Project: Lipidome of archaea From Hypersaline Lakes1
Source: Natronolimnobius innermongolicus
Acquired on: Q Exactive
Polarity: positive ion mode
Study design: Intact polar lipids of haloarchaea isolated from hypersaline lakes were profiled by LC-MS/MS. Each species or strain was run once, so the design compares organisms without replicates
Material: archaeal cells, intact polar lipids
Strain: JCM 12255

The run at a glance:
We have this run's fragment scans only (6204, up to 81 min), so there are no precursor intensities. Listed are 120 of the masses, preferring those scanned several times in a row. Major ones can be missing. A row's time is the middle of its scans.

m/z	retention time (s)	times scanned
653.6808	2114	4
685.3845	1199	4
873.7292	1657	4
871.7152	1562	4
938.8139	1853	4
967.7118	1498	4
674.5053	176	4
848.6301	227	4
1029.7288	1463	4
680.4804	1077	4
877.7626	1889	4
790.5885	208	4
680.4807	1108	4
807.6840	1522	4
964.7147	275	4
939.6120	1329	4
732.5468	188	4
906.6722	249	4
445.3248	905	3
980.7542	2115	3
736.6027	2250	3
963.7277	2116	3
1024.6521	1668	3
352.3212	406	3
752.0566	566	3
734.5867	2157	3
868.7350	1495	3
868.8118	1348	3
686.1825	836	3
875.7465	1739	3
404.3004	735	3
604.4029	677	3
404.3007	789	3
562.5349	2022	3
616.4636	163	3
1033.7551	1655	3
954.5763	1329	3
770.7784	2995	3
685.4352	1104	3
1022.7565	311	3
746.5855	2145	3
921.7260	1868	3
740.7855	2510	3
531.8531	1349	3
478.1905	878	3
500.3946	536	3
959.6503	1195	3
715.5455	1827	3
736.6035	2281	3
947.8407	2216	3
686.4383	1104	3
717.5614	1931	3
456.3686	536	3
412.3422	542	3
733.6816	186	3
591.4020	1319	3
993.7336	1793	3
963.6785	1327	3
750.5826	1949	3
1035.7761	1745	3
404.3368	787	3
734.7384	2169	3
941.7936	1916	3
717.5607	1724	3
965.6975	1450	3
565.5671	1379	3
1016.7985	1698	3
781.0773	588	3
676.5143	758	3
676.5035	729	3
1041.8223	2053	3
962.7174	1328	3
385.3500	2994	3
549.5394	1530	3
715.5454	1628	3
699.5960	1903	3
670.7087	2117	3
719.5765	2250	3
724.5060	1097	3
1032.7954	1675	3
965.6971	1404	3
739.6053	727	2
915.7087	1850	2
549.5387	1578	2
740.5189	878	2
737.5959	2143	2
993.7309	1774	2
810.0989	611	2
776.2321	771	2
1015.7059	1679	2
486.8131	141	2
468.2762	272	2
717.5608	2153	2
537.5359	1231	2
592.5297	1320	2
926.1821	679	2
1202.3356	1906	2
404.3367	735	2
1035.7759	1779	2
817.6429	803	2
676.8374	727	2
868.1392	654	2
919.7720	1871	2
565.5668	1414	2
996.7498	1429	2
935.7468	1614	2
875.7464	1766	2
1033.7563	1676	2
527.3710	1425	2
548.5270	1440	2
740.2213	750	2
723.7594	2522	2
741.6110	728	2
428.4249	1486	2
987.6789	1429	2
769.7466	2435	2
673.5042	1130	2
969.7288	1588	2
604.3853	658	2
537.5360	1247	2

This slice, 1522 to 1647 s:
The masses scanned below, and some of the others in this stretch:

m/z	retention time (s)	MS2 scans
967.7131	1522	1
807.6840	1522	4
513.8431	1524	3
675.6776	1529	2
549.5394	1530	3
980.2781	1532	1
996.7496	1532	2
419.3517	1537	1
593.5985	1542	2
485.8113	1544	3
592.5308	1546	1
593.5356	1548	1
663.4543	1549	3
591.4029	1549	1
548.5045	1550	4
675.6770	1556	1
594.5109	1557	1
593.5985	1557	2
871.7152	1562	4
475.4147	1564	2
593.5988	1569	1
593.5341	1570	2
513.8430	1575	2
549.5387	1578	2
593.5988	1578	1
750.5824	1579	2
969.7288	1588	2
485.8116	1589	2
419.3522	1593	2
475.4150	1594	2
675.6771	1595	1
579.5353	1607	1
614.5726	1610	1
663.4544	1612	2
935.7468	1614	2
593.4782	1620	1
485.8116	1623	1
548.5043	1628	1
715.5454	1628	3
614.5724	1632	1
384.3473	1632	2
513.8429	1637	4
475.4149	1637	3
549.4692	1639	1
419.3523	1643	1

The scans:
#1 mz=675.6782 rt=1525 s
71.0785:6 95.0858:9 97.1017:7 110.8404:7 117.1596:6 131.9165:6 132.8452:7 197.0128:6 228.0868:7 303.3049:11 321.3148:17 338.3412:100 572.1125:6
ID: The ion at 338.3412 would be the monomer if this is a proton-bound dimer. Small ions: 97.1017 C7H13+, 95.0858 C7H11+.

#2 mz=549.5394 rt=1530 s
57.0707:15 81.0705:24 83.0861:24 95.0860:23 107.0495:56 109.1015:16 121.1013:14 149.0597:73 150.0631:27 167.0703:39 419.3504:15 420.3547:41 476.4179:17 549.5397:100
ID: Small ions: 121.1013 C9H13+, 109.1015 C8H13+, 107.0495 C7H7O+, 95.0860 C7H11+, 83.0861 C6H11+, 81.0705 C6H9+.

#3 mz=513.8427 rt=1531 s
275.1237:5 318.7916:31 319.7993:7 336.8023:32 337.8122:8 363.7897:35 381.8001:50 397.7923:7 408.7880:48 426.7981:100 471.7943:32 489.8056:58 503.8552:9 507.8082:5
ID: Reads as inorganic or metal-containing ion.

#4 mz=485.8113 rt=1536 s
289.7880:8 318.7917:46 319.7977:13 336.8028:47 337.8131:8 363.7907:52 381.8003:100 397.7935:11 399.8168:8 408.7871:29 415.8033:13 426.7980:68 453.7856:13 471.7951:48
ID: Reads as inorganic or metal-containing ion.

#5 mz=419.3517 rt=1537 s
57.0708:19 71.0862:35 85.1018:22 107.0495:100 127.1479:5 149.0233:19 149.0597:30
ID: Ion C27H47O3+, likely [M+H]+ of C27H46O3; structure open.
Assigned peaks:
57.0708 C4H9+
71.0862 C5H11+
85.1018 C6H13+
107.0495 C7H7O+
127.1479 C9H19+
149.0597 C9H9O2+
Chance of each structure for C27H46O3 [M+H]+:
octadecyl 3-(4-hydroxyphenyl)propanoate, CCCCCCCCCCCCCCCCCCOC(=O)CCc1ccc(O)cc1 (29%)
something else (71%)

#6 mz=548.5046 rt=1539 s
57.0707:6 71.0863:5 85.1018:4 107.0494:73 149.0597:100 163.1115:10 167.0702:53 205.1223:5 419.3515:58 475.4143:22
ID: [M+NH4]+ of C35H62O3; probably Irganox 1076, CCCCCCCCCCCCCCCCCCOC(=O)CCc1cc(C(C)(C)C)c(O)c(C(C)(C)C)c1 or a near isomer. Likely class: Fatty Acyls.
Assigned peaks:
57.0707 C4H9+
71.0863 C5H11+
85.1018 C6H13+
107.0494 C7H7O+
149.0597 C9H9O2+
167.0702 C9H11O3+

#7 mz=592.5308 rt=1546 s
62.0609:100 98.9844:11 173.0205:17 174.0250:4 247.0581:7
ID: Ion formula probably C37H70NO4+.

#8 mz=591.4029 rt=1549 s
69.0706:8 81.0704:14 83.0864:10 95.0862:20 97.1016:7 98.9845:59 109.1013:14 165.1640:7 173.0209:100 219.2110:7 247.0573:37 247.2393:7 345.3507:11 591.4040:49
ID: Ion formula probably C31H60O8P+.
Assigned peaks:
69.0706 C5H9+
81.0704 C6H9+
83.0864 C6H11+
95.0862 C7H11+
97.1016 C7H13+
98.9845 H4O4P+
109.1013 C8H13+
165.1640 C12H21+
173.0209 C3H10O6P+
219.2110 C16H27+
591.4040 C31H60O8P+ (precursor)

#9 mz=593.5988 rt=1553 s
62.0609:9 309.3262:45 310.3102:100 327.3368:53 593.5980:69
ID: Ion formula probably C38H77N2O2+. A better scan would help confirm this.

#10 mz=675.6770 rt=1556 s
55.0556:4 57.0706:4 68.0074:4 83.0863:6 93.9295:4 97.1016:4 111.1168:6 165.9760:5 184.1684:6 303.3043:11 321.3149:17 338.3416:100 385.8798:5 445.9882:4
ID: Ion formula probably C44H87N2O2+. This spectrum alone may not be enough to confirm it.

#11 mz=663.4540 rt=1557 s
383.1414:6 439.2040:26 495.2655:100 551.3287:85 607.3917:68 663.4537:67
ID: Likely Tris(2,4-di-tert-butylphenyl)phosphate, CC(C)(C)c1ccc(OP(=O)(Oc2ccc(C(C)(C)C)cc2C(C)(C)C)Oc2ccc(C(C)(C)C)cc2C(C)(C)C)c(C(C)(C)C)c1 (C42H63O4P, [M+H]+).

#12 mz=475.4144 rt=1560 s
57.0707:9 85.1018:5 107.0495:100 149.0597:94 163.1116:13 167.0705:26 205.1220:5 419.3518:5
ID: [M+H]+ of C31H54O3; probably octadecyl 3-(3-tert-butyl-4-hydroxyphenyl)propanoate, CCCCCCCCCCCCCCCCCCOC(=O)CCc1ccc(O)c(C(C)(C)C)c1 or a near isomer. Likely class: Fatty Acyls.
Assigned peaks:
57.0707 C4H9+
85.1018 C6H13+
107.0495 C7H7O+
149.0597 C9H9O2+
163.1116 C11H15O+
167.0705 C9H11O3+

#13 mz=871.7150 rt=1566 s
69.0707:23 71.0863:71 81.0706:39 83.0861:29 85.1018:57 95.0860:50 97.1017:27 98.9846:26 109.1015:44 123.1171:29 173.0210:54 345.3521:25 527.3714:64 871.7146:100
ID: Small ions: 123.1171 C9H15+, 109.1015 C8H13+, 97.1017 C7H13+, 95.0860 C7H11+, 85.1018 C6H13+, 83.0861 C6H11+, 81.0706 C6H9+, 71.0863 C5H11+, 69.0707 C5H9+.

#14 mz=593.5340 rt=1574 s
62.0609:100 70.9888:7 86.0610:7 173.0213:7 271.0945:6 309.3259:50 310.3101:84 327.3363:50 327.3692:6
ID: Small ions: 86.0610 C4H8NO+, 62.0609 C2H8NO+.

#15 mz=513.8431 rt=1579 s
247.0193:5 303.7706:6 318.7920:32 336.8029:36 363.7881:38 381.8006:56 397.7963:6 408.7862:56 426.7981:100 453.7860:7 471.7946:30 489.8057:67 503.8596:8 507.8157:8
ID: Reads as inorganic or metal-containing ion.

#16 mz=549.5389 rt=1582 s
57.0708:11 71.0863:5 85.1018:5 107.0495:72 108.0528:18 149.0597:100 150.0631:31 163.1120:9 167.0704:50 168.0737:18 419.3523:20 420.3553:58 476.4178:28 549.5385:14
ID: Small ions: 107.0495 C7H7O+, 71.0863 C5H11+.

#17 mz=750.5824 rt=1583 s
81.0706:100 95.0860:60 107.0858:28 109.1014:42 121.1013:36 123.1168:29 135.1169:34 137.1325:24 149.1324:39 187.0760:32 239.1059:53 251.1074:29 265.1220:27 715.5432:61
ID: Ion C51H76NO3+, likely [M+NH4]+ of C51H72O3; structure open. Likely class: Prenol lipids.
Assigned peaks:
81.0706 C6H9+
95.0860 C7H11+
107.0858 C8H11+
109.1014 C8H13+
121.1013 C9H13+
123.1168 C9H15+
135.1169 C10H15+
137.1325 C10H17+
149.1324 C11H17+
187.0760 C12H11O2+
251.1074 C17H15O2+

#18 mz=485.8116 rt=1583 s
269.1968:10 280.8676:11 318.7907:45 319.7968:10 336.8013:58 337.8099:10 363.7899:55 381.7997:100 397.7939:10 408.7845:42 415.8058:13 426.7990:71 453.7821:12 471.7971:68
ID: Reads as inorganic or metal-containing ion.

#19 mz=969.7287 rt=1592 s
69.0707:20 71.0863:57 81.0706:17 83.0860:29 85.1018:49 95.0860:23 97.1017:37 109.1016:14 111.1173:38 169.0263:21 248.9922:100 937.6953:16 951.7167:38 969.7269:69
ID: Small ions: 111.1173 C8H15+, 109.1016 C8H13+, 97.1017 C7H13+, 95.0860 C7H11+, 85.1018 C6H13+, 83.0860 C6H11+, 81.0706 C6H9+, 71.0863 C5H11+, 69.0707 C5H9+.

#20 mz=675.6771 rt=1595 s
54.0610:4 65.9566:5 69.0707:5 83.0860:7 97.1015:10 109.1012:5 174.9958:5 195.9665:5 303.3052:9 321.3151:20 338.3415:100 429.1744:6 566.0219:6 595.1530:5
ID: Ion formula probably C44H87N2O2+. This spectrum alone may not be enough to confirm it.

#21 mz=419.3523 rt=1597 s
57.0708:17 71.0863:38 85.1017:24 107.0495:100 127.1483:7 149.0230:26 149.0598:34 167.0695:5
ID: Ion C27H47O3+, likely [M+H]+ of C27H46O3; structure open. Likely class: Fatty Acyls.
Assigned peaks:
57.0708 C4H9+
71.0863 C5H11+
85.1017 C6H13+
107.0495 C7H7O+
127.1483 C9H19+
149.0598 C9H9O2+
Chance of each structure for C27H46O3 [M+H]+:
octadecyl 3-(4-hydroxyphenyl)propanoate, CCCCCCCCCCCCCCCCCCOC(=O)CCc1ccc(O)cc1 (29%)
something else (71%)

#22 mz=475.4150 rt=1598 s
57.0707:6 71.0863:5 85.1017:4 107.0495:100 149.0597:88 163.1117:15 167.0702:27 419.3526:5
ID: [M+H]+ of C31H54O3; probably octadecyl 3-(3-tert-butyl-4-hydroxyphenyl)propanoate, CCCCCCCCCCCCCCCCCCOC(=O)CCc1ccc(O)c(C(C)(C)C)c1 or a near isomer. Likely class: Fatty Acyls.
Assigned peaks:
57.0707 C4H9+
71.0863 C5H11+
85.1017 C6H13+
107.0495 C7H7O+
149.0597 C9H9O2+
163.1117 C11H15O+
167.0702 C9H11O3+
419.3526 C27H47O3+ (loss of C4H8)

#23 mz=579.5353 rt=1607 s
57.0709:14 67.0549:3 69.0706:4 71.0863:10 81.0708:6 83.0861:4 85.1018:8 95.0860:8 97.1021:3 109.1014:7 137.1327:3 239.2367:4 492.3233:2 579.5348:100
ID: Ion C37H71O4+, likely [M+H-H2O]+ of C37H72O5; structure open. Likely class: Glycerolipids.
Assigned peaks:
57.0709 C4H9+
67.0549 C5H7+
69.0706 C5H9+
71.0863 C5H11+
81.0708 C6H9+
83.0861 C6H11+
85.1018 C6H13+
95.0860 C7H11+
97.1021 C7H13+
109.1014 C8H13+
137.1327 C10H17+
579.5348 C37H71O4+ (precursor)

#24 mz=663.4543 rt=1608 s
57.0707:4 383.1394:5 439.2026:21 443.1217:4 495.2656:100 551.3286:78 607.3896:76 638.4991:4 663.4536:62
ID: Ion formula probably C42H64O4P+. This spectrum alone may not be enough to confirm it.

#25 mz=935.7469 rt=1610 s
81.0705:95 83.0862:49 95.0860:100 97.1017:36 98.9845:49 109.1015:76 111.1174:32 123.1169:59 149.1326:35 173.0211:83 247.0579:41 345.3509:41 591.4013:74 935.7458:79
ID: Small ions: 123.1169 C9H15+, 111.1174 C8H15+, 109.1015 C8H13+, 97.1017 C7H13+, 95.0860 C7H11+, 83.0862 C6H11+, 81.0705 C6H9+.

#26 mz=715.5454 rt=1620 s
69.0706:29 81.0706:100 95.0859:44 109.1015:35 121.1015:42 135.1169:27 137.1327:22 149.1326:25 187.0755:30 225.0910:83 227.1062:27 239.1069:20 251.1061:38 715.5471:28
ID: Ion formula probably C51H71O2+.
Assigned peaks:
69.0706 C5H9+
81.0706 C6H9+
95.0859 C7H11+
109.1015 C8H13+
121.1015 C9H13+
135.1169 C10H15+
137.1327 C10H17+
149.1326 C11H17+
187.0755 C12H11O2+
239.1069 C16H15O2+
715.5471 C51H71O2+ (precursor)

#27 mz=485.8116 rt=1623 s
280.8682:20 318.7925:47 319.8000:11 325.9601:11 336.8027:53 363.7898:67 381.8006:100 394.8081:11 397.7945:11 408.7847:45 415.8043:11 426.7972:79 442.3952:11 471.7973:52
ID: Reads as inorganic or metal-containing ion.

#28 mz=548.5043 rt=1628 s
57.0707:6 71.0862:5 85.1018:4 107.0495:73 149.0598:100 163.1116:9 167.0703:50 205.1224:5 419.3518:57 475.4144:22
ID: [M+NH4]+ of C35H62O3; probably Irganox 1076, CCCCCCCCCCCCCCCCCCOC(=O)CCc1cc(C(C)(C)C)c(O)c(C(C)(C)C)c1 or a near isomer.
Assigned peaks:
57.0707 C4H9+
71.0862 C5H11+
85.1018 C6H13+
107.0495 C7H7O+
149.0598 C9H9O2+
163.1116 C11H15O+
167.0703 C9H11O3+
205.1224 C13H17O2+

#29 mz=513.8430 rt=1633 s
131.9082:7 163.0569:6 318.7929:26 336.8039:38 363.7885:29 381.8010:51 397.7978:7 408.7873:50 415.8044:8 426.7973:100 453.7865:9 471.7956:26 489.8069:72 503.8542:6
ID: Reads as inorganic or metal-containing ion.

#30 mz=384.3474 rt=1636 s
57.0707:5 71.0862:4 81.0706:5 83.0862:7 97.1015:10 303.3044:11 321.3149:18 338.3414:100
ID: Ion formula C23H46NO3+; adduct and structure open.

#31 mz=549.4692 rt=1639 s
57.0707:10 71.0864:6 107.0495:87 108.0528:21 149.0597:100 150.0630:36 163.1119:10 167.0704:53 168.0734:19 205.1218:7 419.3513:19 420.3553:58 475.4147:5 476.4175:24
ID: Small ions: 107.0495 C7H7O+, 71.0864 C5H11+.

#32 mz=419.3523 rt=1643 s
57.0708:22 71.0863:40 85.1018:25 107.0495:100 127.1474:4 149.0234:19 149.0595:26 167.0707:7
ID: Ion C27H47O3+, likely [M+H]+ of C27H46O3; structure open. Likely class: Fatty Acyls.
Assigned peaks:
57.0708 C4H9+
71.0863 C5H11+
85.1018 C6H13+
107.0495 C7H7O+
149.0595 C9H9O2+
167.0707 C9H11O3+
Chance of each structure for C27H46O3 [M+H]+:
octadecyl 3-(4-hydroxyphenyl)propanoate, CCCCCCCCCCCCCCCCCCOC(=O)CCc1ccc(O)cc1 (29%)
something else (71%)

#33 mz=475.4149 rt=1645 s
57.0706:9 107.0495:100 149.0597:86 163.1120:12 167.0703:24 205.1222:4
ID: [M+H]+ of C31H54O3; probably octadecyl 3-(3-tert-butyl-4-hydroxyphenyl)propanoate, CCCCCCCCCCCCCCCCCCOC(=O)CCc1ccc(O)c(C(C)(C)C)c1 or a near isomer. Likely class: Fatty Acyls.
Assigned peaks:
57.0706 C4H9+
107.0495 C7H7O+
149.0597 C9H9O2+
163.1120 C11H15O+
167.0703 C9H11O3+

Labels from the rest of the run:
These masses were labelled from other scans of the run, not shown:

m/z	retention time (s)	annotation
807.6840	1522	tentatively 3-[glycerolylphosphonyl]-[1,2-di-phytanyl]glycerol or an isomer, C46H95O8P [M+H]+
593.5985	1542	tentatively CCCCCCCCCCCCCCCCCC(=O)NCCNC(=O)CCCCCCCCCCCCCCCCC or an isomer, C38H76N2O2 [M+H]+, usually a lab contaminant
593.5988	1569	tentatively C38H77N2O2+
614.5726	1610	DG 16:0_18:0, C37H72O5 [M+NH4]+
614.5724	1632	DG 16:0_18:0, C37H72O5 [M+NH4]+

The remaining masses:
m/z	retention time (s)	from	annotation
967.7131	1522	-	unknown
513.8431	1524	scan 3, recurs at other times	probably an inorganic or metal-containing ion (perhaps background, or a peak's tail)
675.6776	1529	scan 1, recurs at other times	unknown (perhaps background, or a peak's tail)
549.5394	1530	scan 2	unknown
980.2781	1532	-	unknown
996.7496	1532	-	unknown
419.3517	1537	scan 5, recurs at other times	probably C27H46O3 [M+H]+ (perhaps background, or a peak's tail)
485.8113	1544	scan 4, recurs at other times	probably an inorganic or metal-containing ion (perhaps background, or a peak's tail)
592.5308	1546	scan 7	tentatively C37H70NO4+
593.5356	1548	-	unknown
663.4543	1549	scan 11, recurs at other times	likely Tris(2,4-di-tert-butylphenyl)phosphate, C42H63O4P [M+H]+, usually a lab contaminant (perhaps background, or a peak's tail)
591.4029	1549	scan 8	tentatively C31H60O8P+
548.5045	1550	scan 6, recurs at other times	likely Irganox 1076 or an isomer, C35H62O3 [M+NH4]+, usually a lab contaminant (perhaps background, or a peak's tail)
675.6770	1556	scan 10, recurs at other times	tentatively C44H87N2O2+ (perhaps background, or a peak's tail)
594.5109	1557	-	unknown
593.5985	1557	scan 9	tentatively C38H77N2O2+
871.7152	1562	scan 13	unknown
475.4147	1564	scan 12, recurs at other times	likely octadecyl 3-(3-tert-butyl-4-hydroxyphenyl)propanoate or an isomer, C31H54O3 [M+H]+, usually a lab contaminant (perhaps background, or a peak's tail)
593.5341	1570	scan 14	unknown
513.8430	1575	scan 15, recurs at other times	probably an inorganic or metal-containing ion (perhaps background, or a peak's tail)
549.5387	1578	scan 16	unknown
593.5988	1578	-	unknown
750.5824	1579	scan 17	probably C51H72O3 [M+NH4]+
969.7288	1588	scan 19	unknown
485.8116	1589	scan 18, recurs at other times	probably an inorganic or metal-containing ion (perhaps background, or a peak's tail)
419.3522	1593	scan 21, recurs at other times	probably C27H46O3 [M+H]+ (perhaps background, or a peak's tail)
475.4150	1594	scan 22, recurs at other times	likely octadecyl 3-(3-tert-butyl-4-hydroxyphenyl)propanoate or an isomer, C31H54O3 [M+H]+, usually a lab contaminant (perhaps background, or a peak's tail)
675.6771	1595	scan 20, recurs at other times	tentatively C44H87N2O2+ (perhaps background, or a peak's tail)
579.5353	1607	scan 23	probably C37H72O5 [M+H-H2O]+
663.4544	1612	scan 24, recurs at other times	tentatively C42H64O4P+ (perhaps background, or a peak's tail)
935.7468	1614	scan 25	unknown
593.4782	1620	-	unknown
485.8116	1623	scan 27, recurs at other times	probably an inorganic or metal-containing ion (perhaps background, or a peak's tail)
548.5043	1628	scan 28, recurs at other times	likely Irganox 1076 or an isomer, C35H62O3 [M+NH4]+, usually a lab contaminant (perhaps background, or a peak's tail)
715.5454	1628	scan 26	tentatively C51H71O2+
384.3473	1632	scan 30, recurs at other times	probably C23H46NO3+ (perhaps background, or a peak's tail)
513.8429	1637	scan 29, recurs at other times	probably an inorganic or metal-containing ion (perhaps background, or a peak's tail)
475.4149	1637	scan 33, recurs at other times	likely octadecyl 3-(3-tert-butyl-4-hydroxyphenyl)propanoate or an isomer, C31H54O3 [M+H]+, usually a lab contaminant (perhaps background, or a peak's tail)
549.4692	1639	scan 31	unknown
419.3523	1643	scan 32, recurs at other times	probably C27H46O3 [M+H]+ (perhaps background, or a peak's tail)